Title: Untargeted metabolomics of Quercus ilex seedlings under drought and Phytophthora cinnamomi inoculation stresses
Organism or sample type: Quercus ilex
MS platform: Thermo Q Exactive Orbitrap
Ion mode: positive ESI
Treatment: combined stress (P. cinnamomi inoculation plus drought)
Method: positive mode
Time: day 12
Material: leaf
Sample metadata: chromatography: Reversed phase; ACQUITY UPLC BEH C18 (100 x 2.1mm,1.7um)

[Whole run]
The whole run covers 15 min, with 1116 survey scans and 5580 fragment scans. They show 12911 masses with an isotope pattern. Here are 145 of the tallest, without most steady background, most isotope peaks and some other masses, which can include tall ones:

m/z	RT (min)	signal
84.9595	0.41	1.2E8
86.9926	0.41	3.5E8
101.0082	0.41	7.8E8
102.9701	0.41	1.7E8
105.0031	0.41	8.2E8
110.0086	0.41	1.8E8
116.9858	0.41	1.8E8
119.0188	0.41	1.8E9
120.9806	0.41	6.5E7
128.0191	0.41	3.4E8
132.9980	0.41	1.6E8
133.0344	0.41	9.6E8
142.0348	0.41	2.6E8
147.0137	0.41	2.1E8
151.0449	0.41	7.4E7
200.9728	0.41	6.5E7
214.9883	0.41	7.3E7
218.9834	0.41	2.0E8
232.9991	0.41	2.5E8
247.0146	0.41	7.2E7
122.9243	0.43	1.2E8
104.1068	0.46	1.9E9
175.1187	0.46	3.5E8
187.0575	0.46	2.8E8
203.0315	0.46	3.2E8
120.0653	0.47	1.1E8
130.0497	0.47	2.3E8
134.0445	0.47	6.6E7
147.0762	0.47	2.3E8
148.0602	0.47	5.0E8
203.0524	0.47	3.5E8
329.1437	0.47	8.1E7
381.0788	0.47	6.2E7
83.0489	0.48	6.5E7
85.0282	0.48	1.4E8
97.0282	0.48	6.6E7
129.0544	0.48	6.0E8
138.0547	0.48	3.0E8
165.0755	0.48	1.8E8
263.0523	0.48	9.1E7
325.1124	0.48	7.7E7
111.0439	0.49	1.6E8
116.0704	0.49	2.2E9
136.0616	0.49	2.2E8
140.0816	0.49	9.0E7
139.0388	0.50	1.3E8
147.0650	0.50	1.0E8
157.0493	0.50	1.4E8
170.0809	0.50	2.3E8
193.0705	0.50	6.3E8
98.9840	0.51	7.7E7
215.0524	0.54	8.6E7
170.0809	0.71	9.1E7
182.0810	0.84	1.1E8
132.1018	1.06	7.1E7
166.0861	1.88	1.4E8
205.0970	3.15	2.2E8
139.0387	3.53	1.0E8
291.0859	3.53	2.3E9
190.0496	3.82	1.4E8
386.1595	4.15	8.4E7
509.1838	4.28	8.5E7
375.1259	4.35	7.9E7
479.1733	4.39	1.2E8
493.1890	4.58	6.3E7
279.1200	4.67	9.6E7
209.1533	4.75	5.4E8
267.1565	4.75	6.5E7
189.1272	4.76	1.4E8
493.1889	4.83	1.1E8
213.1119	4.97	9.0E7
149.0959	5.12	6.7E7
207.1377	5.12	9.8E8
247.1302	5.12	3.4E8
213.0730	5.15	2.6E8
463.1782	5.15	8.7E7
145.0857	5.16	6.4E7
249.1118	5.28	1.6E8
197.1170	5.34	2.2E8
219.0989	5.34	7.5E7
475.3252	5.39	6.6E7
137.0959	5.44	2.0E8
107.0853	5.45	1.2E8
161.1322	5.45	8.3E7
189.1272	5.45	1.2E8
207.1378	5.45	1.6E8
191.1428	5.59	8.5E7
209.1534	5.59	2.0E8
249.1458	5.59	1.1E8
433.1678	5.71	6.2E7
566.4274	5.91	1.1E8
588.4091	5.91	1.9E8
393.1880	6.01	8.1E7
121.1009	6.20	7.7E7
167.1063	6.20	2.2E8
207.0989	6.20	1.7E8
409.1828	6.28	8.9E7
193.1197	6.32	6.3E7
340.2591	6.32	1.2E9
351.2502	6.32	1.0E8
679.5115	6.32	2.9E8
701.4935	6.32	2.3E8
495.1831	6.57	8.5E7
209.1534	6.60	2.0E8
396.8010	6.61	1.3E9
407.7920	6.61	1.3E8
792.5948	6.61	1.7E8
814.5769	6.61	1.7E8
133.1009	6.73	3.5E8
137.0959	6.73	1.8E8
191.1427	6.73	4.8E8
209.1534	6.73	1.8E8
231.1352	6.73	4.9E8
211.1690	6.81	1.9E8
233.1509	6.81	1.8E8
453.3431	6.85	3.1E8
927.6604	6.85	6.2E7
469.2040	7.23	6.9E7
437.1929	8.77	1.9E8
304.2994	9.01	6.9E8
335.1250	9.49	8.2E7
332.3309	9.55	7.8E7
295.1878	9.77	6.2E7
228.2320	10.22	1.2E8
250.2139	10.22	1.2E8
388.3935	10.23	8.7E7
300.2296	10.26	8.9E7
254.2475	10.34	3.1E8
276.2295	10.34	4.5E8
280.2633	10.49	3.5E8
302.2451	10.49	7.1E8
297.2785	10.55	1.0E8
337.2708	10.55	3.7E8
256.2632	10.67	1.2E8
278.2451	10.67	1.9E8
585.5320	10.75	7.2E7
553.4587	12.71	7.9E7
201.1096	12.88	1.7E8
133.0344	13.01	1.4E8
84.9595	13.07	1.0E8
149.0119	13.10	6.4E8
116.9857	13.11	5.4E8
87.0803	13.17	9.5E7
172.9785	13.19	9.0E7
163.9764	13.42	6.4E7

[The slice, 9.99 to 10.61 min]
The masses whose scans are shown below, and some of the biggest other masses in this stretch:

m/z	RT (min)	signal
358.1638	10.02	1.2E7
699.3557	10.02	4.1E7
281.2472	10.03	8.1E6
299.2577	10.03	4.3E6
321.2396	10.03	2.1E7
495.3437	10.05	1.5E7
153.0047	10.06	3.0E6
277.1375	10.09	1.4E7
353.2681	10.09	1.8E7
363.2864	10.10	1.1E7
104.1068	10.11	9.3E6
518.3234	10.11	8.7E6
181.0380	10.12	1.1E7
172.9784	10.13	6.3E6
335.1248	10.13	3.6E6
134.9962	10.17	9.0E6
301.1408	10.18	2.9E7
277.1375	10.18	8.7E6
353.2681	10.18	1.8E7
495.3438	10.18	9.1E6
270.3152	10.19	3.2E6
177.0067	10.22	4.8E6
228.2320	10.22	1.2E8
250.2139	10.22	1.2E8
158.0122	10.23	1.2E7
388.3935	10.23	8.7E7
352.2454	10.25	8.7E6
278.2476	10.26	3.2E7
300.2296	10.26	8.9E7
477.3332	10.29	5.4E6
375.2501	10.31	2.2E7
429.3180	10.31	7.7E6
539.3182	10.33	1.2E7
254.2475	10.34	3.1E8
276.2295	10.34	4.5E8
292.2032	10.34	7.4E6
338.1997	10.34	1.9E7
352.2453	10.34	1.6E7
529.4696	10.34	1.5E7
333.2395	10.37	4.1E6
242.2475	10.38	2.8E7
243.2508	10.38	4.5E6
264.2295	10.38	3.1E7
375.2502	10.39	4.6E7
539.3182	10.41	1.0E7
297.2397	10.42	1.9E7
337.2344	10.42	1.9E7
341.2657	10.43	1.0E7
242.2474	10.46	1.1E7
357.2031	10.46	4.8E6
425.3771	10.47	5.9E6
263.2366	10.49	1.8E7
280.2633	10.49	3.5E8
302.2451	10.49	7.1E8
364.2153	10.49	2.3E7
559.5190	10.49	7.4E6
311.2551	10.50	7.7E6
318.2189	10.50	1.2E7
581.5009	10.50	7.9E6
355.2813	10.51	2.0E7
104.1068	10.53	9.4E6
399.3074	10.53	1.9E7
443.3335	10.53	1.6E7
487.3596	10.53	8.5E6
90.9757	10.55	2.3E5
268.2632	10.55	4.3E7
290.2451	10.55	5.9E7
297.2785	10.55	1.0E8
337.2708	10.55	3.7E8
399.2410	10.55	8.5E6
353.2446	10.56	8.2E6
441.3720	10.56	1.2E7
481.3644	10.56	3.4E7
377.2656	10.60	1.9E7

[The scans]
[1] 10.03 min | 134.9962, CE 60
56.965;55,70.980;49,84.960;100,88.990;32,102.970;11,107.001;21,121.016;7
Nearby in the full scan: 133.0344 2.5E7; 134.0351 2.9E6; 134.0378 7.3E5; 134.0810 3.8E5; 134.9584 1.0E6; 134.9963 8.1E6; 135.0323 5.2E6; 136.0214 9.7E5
Probably not a sample metabolite as such: calcium adduct ion, CaC2H7O4+. (p = 0.78)

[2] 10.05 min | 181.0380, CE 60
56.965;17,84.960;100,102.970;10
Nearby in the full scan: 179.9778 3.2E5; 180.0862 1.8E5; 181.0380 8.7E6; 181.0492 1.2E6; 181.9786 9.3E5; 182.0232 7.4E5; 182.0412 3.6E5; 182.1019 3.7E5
Reads as inorganic or metal-containing ion. (p = 0.80)

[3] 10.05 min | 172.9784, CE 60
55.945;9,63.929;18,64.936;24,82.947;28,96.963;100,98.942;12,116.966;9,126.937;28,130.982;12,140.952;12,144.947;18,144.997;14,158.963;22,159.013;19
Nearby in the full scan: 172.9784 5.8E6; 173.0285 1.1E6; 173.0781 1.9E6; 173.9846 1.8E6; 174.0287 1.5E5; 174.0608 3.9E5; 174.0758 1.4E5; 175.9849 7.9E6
Reads as inorganic or metal-containing ion. (p = 0.80)

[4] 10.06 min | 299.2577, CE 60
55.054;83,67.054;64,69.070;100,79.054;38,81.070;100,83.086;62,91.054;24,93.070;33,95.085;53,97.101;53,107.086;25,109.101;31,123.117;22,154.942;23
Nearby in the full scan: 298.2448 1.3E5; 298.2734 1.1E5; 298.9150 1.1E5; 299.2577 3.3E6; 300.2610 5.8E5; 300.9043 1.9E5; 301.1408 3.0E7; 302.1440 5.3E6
Composition C18H35O3+; not identified further. (p = 1.00).
Peak formulas, by exact mass:
  m/z 55.054 C4H7+
  m/z 67.054 C5H7+
  m/z 69.070 C5H9+
  m/z 79.054 C6H7+
  m/z 81.070 C6H9+
  m/z 83.086 C6H11+
  m/z 91.054 C7H7+
  m/z 93.070 C7H9+
  m/z 95.085 C7H11+
  m/z 97.101 C7H13+
  m/z 107.086 C8H11+
  m/z 109.101 C8H13+
  m/z 123.117 C9H15+

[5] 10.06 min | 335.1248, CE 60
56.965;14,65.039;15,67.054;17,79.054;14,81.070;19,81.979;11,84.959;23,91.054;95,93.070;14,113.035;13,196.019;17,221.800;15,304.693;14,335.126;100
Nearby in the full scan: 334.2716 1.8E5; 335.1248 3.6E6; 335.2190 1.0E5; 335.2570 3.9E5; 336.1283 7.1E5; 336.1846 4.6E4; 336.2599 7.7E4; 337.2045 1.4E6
Likely Benzyl butyl phthalate, CCCCOC(=O)c1ccccc1C(=O)OCc1ccccc1 or a close isomer (C19H20O4, [M+Na]+). This scan alone may not settle the call. (p = 0.71).
Candidates for C19H20O4 [M+Na]+, with the chance of each:
  33% Benzyl butyl phthalate, CCCCOC(=O)c1ccccc1C(=O)OCc1ccccc1
  3% C=CCc1c2c(cc3c(=O)cc(C(=O)OCC)oc13)CCCC2
  64% not listed
Peak formulas, by exact mass:
  m/z 65.039 C5H5+
  m/z 67.054 C5H7+
  m/z 79.054 C6H7+
  m/z 81.070 C6H9+
  m/z 91.054 C7H7+
  m/z 93.070 C7H9+
  m/z 335.126 precursor

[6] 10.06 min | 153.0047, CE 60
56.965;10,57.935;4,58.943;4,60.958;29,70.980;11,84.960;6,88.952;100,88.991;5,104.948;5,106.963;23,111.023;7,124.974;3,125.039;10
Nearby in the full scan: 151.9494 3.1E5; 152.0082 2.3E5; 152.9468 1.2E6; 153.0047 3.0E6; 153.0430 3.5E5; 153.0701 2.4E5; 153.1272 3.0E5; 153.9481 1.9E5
Reads as inorganic or metal-containing ion. (p = 0.80)

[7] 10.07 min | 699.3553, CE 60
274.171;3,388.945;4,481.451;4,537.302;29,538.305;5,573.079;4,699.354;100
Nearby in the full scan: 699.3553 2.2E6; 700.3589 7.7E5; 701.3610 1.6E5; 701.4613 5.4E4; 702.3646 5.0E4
Ion formula probably C33H56NaO14+. This scan alone may not settle the call. (p = 0.82).
Peak formulas, by exact mass:
  m/z 274.171 C21H22+•
  m/z 537.302 C27H46NaO9+
  m/z 699.354 precursor

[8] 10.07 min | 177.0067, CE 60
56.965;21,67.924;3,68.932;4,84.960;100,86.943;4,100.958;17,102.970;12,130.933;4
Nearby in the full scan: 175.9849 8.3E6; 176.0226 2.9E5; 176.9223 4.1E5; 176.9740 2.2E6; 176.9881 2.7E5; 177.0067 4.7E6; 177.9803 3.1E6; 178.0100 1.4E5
Reads as inorganic or metal-containing ion. (p = 0.80)

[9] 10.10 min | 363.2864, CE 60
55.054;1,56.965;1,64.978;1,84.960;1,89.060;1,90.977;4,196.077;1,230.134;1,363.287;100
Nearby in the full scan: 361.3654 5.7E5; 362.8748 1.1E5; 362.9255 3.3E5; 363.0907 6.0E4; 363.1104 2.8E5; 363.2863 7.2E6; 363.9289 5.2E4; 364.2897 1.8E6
Small ions: 89.060 C4H9O2+, 55.054 C4H7+. Possible markers: 89.060 (polyethylene glycol unit). Formula: undetermined. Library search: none.

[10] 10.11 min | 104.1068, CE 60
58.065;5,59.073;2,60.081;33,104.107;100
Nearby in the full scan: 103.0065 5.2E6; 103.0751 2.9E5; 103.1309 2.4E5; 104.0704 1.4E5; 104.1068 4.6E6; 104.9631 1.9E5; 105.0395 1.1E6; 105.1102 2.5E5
[M]+ of C5H14NO; best candidate, uncertain: Choline, C[N+](C)(C)CCO. (p = 0.59).
Candidates for C5H14NO [M]+, with the chance of each:
  59% Choline, C[N+](C)(C)CCO
  41% not listed
Peak formulas, by exact mass:
  m/z 58.065 C3H8N+ loss of C2H6O
  m/z 60.081 C3H10N+ loss of C2H4O
  m/z 104.107 precursor

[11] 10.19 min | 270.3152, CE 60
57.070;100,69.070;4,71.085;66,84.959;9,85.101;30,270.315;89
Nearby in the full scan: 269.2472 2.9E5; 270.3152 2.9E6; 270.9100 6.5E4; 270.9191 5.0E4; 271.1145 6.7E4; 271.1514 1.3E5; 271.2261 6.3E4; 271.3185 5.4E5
Composition C18H40N+; not identified further. (p = 1.00). Likely class: Organonitrogen compounds.
Peak formulas, by exact mass:
  m/z 57.070 C4H9+
  m/z 71.085 C5H11+
  m/z 85.101 C6H13+
  m/z 270.315 precursor

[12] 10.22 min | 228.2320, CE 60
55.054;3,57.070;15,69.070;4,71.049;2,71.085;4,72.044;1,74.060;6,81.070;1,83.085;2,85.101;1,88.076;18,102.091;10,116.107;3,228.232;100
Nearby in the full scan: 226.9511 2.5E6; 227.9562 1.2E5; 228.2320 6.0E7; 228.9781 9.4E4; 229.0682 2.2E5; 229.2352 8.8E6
[M+H]+ of C14H29NO: Tetradecanamide, CCCCCCCCCCCCCC(N)=O, or an isomer much like it. (p = 0.93). Likely class: Fatty Acyls.
Peak formulas, by exact mass:
  m/z 55.054 C4H7+
  m/z 57.070 C4H9+
  m/z 69.070 C5H9+
  m/z 71.049 C4H7O+
  m/z 71.085 C5H11+
  m/z 72.044 C3H6NO+
  m/z 74.060 C3H8NO+
  m/z 81.070 C6H9+
  m/z 83.085 C6H11+
  m/z 85.101 C6H13+
  m/z 88.076 C4H10NO+
  m/z 102.091 C5H12NO+
  m/z 116.107 C6H14NO+
  m/z 228.232 precursor

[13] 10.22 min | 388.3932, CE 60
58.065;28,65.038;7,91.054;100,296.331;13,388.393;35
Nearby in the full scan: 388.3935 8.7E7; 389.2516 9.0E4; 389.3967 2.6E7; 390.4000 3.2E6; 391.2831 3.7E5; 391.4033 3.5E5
Composition C27H50N+; not identified further. (p = 1.00). Likely class: Benzene and substituted derivatives.
Peak formulas, by exact mass:
  m/z 58.065 C3H8N+
  m/z 65.038 C5H5+
  m/z 91.054 C7H7+
  m/z 296.331 C20H42N+ loss of C7H8
  m/z 388.393 precursor

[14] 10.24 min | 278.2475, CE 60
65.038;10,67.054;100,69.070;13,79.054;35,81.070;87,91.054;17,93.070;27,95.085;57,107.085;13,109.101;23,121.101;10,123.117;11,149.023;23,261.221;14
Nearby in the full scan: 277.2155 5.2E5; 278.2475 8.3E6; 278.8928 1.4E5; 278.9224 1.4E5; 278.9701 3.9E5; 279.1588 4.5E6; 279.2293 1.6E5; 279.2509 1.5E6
Composition C18H32NO+; not identified further. (p = 0.98).
Peak formulas, by exact mass:
  m/z 65.038 C5H5+
  m/z 67.054 C5H7+
  m/z 69.070 C5H9+
  m/z 79.054 C6H7+
  m/z 81.070 C6H9+
  m/z 91.054 C7H7+
  m/z 93.070 C7H9+
  m/z 95.085 C7H11+
  m/z 107.085 C8H11+
  m/z 109.101 C8H13+
  m/z 121.101 C9H13+
  m/z 123.117 C9H15+
  m/z 261.221 C18H29O+ loss of NH3

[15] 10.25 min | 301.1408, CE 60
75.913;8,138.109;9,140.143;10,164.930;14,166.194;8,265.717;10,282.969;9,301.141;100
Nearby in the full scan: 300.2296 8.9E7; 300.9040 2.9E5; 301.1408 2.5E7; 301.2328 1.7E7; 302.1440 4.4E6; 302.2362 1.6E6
Composition C16H22NaO4+; not identified further. This ion alone may not settle the call.

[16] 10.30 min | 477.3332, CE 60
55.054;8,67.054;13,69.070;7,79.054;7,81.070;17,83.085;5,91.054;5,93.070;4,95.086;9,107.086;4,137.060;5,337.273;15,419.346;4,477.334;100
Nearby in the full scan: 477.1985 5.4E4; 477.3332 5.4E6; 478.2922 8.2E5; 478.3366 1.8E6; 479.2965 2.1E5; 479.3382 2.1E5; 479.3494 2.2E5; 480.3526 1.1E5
Ion formula probably C30H46NaO3+. This ion alone may not settle the call. (p = 0.54).
Peak formulas, by exact mass:
  m/z 55.054 C4H7+
  m/z 67.054 C5H7+
  m/z 69.070 C5H9+
  m/z 79.054 C6H7+
  m/z 81.070 C6H9+
  m/z 83.085 C6H11+
  m/z 91.054 C7H7+
  m/z 93.070 C7H9+
  m/z 95.086 C7H11+
  m/z 107.086 C8H11+
  m/z 137.060 C8H9O2+
  m/z 337.273 C21H37O3+
  m/z 477.334 precursor

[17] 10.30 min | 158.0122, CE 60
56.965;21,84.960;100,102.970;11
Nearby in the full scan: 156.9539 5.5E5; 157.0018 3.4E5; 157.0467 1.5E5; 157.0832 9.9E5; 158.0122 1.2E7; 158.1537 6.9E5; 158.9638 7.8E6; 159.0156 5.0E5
Probably not a sample metabolite as such: calcium adduct ion, CaC4H8NO3+. (p = 0.67)

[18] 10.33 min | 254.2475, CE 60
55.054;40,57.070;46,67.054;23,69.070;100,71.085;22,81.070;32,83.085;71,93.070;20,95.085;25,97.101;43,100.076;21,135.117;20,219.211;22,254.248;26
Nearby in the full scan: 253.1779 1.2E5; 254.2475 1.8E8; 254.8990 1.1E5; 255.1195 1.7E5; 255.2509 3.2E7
Composition C16H32NO+; not identified further. (p = 1.00).
Peak formulas, by exact mass:
  m/z 55.054 C4H7+
  m/z 57.070 C4H9+
  m/z 67.054 C5H7+
  m/z 69.070 C5H9+
  m/z 71.085 C5H11+
  m/z 81.070 C6H9+
  m/z 83.085 C6H11+
  m/z 93.070 C7H9+
  m/z 95.085 C7H11+
  m/z 97.101 C7H13+
  m/z 100.076 C5H10NO+
  m/z 135.117 C10H15+
  m/z 219.211 C16H27+ loss of H2O + NH3
  m/z 254.248 precursor

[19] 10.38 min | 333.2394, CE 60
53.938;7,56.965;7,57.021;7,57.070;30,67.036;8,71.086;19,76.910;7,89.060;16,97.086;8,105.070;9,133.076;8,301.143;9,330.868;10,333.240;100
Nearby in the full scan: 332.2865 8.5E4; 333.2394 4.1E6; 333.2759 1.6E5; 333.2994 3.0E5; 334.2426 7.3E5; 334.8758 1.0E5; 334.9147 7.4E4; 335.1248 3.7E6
Small ions: 133.076 C8H9N2+, 105.070 C8H9+, 89.060 C4H9O2+, 71.086 C5H11+, 57.070 C4H9+. Possible markers: 89.060 (polyethylene glycol unit). Formula: undetermined. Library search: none.

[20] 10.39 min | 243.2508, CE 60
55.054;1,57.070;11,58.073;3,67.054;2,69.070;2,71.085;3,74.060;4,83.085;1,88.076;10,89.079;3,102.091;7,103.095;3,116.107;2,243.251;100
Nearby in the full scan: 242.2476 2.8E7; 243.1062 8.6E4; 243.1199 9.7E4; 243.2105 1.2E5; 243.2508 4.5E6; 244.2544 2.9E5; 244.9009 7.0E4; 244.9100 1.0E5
Tentatively Pentadecanamide, CCCCCCCCCCCCCCC(N)=O or a related isomer (C15H31NO, [M+H]+). (p = 0.52) Likely class: Fatty Acyls. The selected precursor is its M+1 isotope peak.

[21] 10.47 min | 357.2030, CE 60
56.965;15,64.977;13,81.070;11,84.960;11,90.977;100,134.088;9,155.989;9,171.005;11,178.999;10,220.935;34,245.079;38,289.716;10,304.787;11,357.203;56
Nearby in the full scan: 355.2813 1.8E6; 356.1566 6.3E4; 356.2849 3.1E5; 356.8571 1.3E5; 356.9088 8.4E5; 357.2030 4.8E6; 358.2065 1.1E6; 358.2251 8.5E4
Small ions: 81.070 C6H9+. Formula: undetermined. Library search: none.

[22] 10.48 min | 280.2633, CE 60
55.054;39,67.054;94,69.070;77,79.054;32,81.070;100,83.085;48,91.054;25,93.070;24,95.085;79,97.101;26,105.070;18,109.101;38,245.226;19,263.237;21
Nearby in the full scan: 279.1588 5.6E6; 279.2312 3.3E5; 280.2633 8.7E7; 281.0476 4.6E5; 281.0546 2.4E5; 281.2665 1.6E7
A weak lead: FA 18:2 amide, C18H33NO, [M+H]+. (p = 0.66).
Peak formulas, by exact mass:
  m/z 55.054 C4H7+
  m/z 67.054 C5H7+
  m/z 69.070 C5H9+
  m/z 79.054 C6H7+
  m/z 81.070 C6H9+
  m/z 83.085 C6H11+
  m/z 91.054 C7H7+
  m/z 93.070 C7H9+
  m/z 95.085 C7H11+
  m/z 97.101 C7H13+
  m/z 105.070 C8H9+
  m/z 109.101 C8H13+
  m/z 245.226 C18H29+ loss of H2O + NH3
  m/z 263.237 C18H31O+ loss of NH3

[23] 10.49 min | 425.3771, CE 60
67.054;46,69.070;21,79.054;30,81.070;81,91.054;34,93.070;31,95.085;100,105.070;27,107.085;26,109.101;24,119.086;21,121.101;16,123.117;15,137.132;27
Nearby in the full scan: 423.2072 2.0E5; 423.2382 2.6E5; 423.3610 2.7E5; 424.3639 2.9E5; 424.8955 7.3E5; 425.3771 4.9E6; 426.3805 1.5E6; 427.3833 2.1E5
Composition C30H49O+; not identified further. (p = 1.00).
Peak formulas, by exact mass:
  m/z 67.054 C5H7+
  m/z 69.070 C5H9+
  m/z 79.054 C6H7+
  m/z 81.070 C6H9+
  m/z 91.054 C7H7+
  m/z 93.070 C7H9+
  m/z 95.085 C7H11+
  m/z 105.070 C8H9+
  m/z 107.085 C8H11+
  m/z 109.101 C8H13+
  m/z 119.086 C9H11+
  m/z 121.101 C9H13+
  m/z 123.117 C9H15+
  m/z 137.132 C10H17+

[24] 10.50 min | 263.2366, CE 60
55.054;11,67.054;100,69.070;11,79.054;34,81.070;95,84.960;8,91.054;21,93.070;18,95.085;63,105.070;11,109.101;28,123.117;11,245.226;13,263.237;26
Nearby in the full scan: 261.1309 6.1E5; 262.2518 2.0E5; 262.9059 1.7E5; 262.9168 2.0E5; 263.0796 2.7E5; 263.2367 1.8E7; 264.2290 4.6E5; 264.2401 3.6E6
Elutes with scan 22, and together they fit one molecule, C18H33NO, as [M+H]+ there and [M+H-NH3]+ here. That would make the ion C18H31O+.
Peak formulas, by exact mass:
  m/z 55.054 C4H7+
  m/z 67.054 C5H7+
  m/z 69.070 C5H9+
  m/z 79.054 C6H7+
  m/z 81.070 C6H9+
  m/z 91.054 C7H7+
  m/z 93.070 C7H9+
  m/z 95.085 C7H11+
  m/z 105.070 C8H9+
  m/z 109.101 C8H13+
  m/z 123.117 C9H15+
  m/z 245.226 C18H29+ loss of H2O
  m/z 263.237 precursor

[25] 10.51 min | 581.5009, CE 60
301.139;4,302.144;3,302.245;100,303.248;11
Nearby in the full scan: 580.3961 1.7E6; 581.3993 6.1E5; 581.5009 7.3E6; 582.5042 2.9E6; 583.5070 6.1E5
Comes out with scan 22, and together they fit one molecule, C18H33NO, as [M+H]+ there and [2M+Na]+ here. The ion is then C36H66N2NaO2+.
Peak formulas, by exact mass:
  m/z 302.245 C18H33NNaO+

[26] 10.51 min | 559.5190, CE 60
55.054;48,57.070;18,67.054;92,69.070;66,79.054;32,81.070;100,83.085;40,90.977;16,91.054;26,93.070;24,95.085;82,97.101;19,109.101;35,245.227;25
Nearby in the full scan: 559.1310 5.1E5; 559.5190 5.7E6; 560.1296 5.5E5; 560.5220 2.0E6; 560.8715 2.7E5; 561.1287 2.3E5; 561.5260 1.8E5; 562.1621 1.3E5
Comes out with scan 22, and the two masses fit one molecule, C18H33NO, as [M+H]+ there and [2M+H]+ here. So this ion is probably C36H67N2O2+.
Peak formulas, by exact mass:
  m/z 55.054 C4H7+
  m/z 57.070 C4H9+
  m/z 67.054 C5H7+
  m/z 69.070 C5H9+
  m/z 79.054 C6H7+
  m/z 81.070 C6H9+
  m/z 83.085 C6H11+
  m/z 91.054 C7H7+
  m/z 93.070 C7H9+
  m/z 95.085 C7H11+
  m/z 97.101 C7H13+
  m/z 109.101 C8H13+

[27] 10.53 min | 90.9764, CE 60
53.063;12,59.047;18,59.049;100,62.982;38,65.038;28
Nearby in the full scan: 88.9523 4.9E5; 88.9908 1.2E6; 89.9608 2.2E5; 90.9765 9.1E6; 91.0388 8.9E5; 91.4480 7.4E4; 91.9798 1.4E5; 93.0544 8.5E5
Neutral losses: CO to 62.982. Formula: undetermined. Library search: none.

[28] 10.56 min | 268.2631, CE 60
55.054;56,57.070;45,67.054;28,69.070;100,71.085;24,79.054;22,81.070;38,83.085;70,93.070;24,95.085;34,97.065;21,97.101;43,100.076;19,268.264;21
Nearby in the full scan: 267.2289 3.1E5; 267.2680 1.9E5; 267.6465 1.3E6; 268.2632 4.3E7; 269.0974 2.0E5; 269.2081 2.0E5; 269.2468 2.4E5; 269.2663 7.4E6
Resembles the [M+H]+ spectrum of FA 18:1 amide (m/z 282.2791); the precursor differs by -CH2. That gives C17H33NO ([M+H]+). Probably one CH2 fewer (demethylated form or lower homolog); the site is not known.
Peak formulas, by exact mass:
  m/z 55.054 C4H7+
  m/z 57.070 C4H9+
  m/z 67.054 C5H7+
  m/z 69.070 C5H9+
  m/z 71.085 C5H11+
  m/z 79.054 C6H7+
  m/z 81.070 C6H9+
  m/z 83.085 C6H11+
  m/z 93.070 C7H9+
  m/z 95.085 C7H11+
  m/z 97.065 C6H9O+
  m/z 97.101 C7H13+
  m/z 100.076 C5H10NO+
  m/z 268.264 precursor

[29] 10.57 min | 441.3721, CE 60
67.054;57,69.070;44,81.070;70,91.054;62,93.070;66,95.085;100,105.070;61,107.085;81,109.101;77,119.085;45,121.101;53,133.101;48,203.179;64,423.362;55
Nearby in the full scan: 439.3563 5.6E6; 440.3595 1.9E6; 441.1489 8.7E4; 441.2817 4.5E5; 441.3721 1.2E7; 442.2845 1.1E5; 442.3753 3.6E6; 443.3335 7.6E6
Composition C30H49O2+; not identified further. (p = 1.00).
Peak formulas, by exact mass:
  m/z 67.054 C5H7+
  m/z 69.070 C5H9+
  m/z 81.070 C6H9+
  m/z 91.054 C7H7+
  m/z 93.070 C7H9+
  m/z 95.085 C7H11+
  m/z 105.070 C8H9+
  m/z 107.085 C8H11+
  m/z 109.101 C8H13+
  m/z 119.085 C9H11+
  m/z 121.101 C9H13+
  m/z 133.101 C10H13+
  m/z 203.179 C15H23+
  m/z 423.362 C30H47O+ loss of H2O

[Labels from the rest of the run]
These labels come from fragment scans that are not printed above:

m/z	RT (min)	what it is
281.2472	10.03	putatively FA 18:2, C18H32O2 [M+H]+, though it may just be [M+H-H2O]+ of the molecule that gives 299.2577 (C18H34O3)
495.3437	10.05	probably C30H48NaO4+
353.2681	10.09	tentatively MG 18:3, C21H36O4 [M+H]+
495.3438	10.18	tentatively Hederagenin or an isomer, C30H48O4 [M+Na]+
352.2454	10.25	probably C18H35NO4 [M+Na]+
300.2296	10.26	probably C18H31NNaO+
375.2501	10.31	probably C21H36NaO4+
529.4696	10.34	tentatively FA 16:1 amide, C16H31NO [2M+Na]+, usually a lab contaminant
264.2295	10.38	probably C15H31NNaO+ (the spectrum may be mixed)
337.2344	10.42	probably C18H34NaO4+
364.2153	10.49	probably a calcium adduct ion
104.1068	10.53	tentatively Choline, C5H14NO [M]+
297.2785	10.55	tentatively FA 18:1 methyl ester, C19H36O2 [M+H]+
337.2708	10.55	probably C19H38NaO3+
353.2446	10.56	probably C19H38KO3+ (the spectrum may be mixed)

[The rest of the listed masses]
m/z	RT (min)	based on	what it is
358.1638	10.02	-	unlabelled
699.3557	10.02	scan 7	tentatively C33H56NaO14+
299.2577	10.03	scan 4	C18H35O3+, which with 321.2396 fits [M+H]+ of C18H34O3
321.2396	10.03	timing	probably [M+Na]+ of the molecule that gives 299.2577 (C18H34O3)
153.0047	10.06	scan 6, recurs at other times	probably an inorganic or metal-containing ion (perhaps background, or a peak's tail)
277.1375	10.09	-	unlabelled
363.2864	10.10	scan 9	unlabelled
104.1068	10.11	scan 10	tentatively Choline, C5H14NO [M]+
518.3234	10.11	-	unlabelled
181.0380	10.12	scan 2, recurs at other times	probably an inorganic or metal-containing ion (perhaps background, or a peak's tail)
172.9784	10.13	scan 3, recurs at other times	probably an inorganic or metal-containing ion (perhaps background, or a peak's tail)
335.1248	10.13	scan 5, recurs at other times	likely Benzyl butyl phthalate or an isomer, C19H20O4 [M+Na]+, usually a lab contaminant (perhaps background, or a peak's tail)
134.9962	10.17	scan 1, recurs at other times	probably a calcium adduct ion (perhaps background, or a peak's tail)
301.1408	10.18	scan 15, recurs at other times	probably C16H22NaO4+ (perhaps background, or a peak's tail)
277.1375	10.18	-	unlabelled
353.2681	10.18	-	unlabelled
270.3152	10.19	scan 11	C18H40N+
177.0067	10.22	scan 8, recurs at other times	probably an inorganic or metal-containing ion (perhaps background, or a peak's tail)
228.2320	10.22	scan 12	Tetradecanamide or an isomer, C14H29NO [M+H]+, usually a lab contaminant
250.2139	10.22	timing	probably [M+Na]+ of the molecule that gives 228.2320 (Tetradecanamide or an isomer), usually a lab contaminant
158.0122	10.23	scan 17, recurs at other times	probably a calcium adduct ion (perhaps background, or a peak's tail)
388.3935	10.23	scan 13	C27H50N+
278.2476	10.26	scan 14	C18H32NO+
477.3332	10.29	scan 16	tentatively C30H46NaO3+
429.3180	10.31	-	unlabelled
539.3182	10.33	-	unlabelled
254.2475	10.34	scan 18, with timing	probably [M+H]+ of the molecule that gives 529.4696 (tentatively FA 16:1 amide), usually a lab contaminant
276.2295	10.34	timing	probably [M+Na]+ of the molecule that gives 529.4696 (tentatively FA 16:1 amide), usually a lab contaminant
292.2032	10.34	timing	probably [M+K]+ of the molecule that gives 529.4696 (tentatively FA 16:1 amide), usually a lab contaminant
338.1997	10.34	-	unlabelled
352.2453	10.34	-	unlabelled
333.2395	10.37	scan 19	unlabelled
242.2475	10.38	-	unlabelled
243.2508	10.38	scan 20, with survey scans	probably an isotope peak of 242.2475
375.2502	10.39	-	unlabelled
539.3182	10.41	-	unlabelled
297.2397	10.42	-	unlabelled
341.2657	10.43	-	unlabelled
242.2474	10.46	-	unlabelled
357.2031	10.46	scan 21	unlabelled
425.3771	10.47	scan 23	C30H49O+
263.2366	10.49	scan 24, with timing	probably [M+H-NH3]+ of the molecule that gives 280.2633 (tentatively FA 18:2 amide)
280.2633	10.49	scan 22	tentatively FA 18:2 amide, C18H33NO [M+H]+
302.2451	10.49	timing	probably [M+Na]+ of the molecule that gives 280.2633 (tentatively FA 18:2 amide)
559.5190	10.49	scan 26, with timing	probably [2M+H]+ of the molecule that gives 280.2633 (tentatively FA 18:2 amide)
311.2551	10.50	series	probably a PEG-type polymer or detergent, in a series with steps of C2H4O
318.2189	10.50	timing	probably [M+K]+ of the molecule that gives 280.2633 (tentatively FA 18:2 amide)
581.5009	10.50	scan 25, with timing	probably [2M+Na]+ of the molecule that gives 280.2633 (tentatively FA 18:2 amide)
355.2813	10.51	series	probably a PEG-type polymer or detergent, in a series with steps of C2H4O
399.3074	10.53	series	probably a PEG-type polymer or detergent, in a series with steps of C2H4O
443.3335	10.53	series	probably a PEG-type polymer or detergent, in a series with steps of C2H4O
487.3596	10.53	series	probably a PEG-type polymer or detergent, in a series with steps of C2H4O
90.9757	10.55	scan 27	unlabelled
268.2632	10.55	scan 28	probably C17H33NO [M+H]+
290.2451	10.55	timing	probably [M+Na]+ of the molecule that gives 268.2632 (C17H33NO)
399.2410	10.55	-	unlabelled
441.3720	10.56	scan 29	C30H49O2+
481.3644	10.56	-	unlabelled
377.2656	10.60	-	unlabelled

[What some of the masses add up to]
- At 10.03 min, 2 masses probably come from one molecule, C18H34O3: 299.2577 [M+H]+ and 321.2396 [M+Na]+.
- At 10.22 min, 2 masses probably come from one molecule, Tetradecanamide or an isomer (C14H29NO), usually a lab contaminant: 228.2320 [M+H]+ and 250.2139 [M+Na]+.
- At 10.34 min, 4 masses probably come from one molecule, tentatively FA 16:1 amide (C16H31NO), usually a lab contaminant: 529.4696 [2M+Na]+, 254.2475 [M+H]+, 276.2295 [M+Na]+ and 292.2032 [M+K]+.
- At 10.49 min, 6 masses probably come from one molecule, tentatively FA 18:2 amide (C18H33NO): 280.2633 [M+H]+, 302.2451 [M+Na]+, 318.2189 [M+K]+, 559.5190 [2M+H]+, 581.5009 [2M+Na]+ and 263.2366 [M+H-NH3]+.
- At 10.55 min, 2 masses probably come from one molecule, C17H33NO: 268.2632 [M+H]+ and 290.2451 [M+Na]+.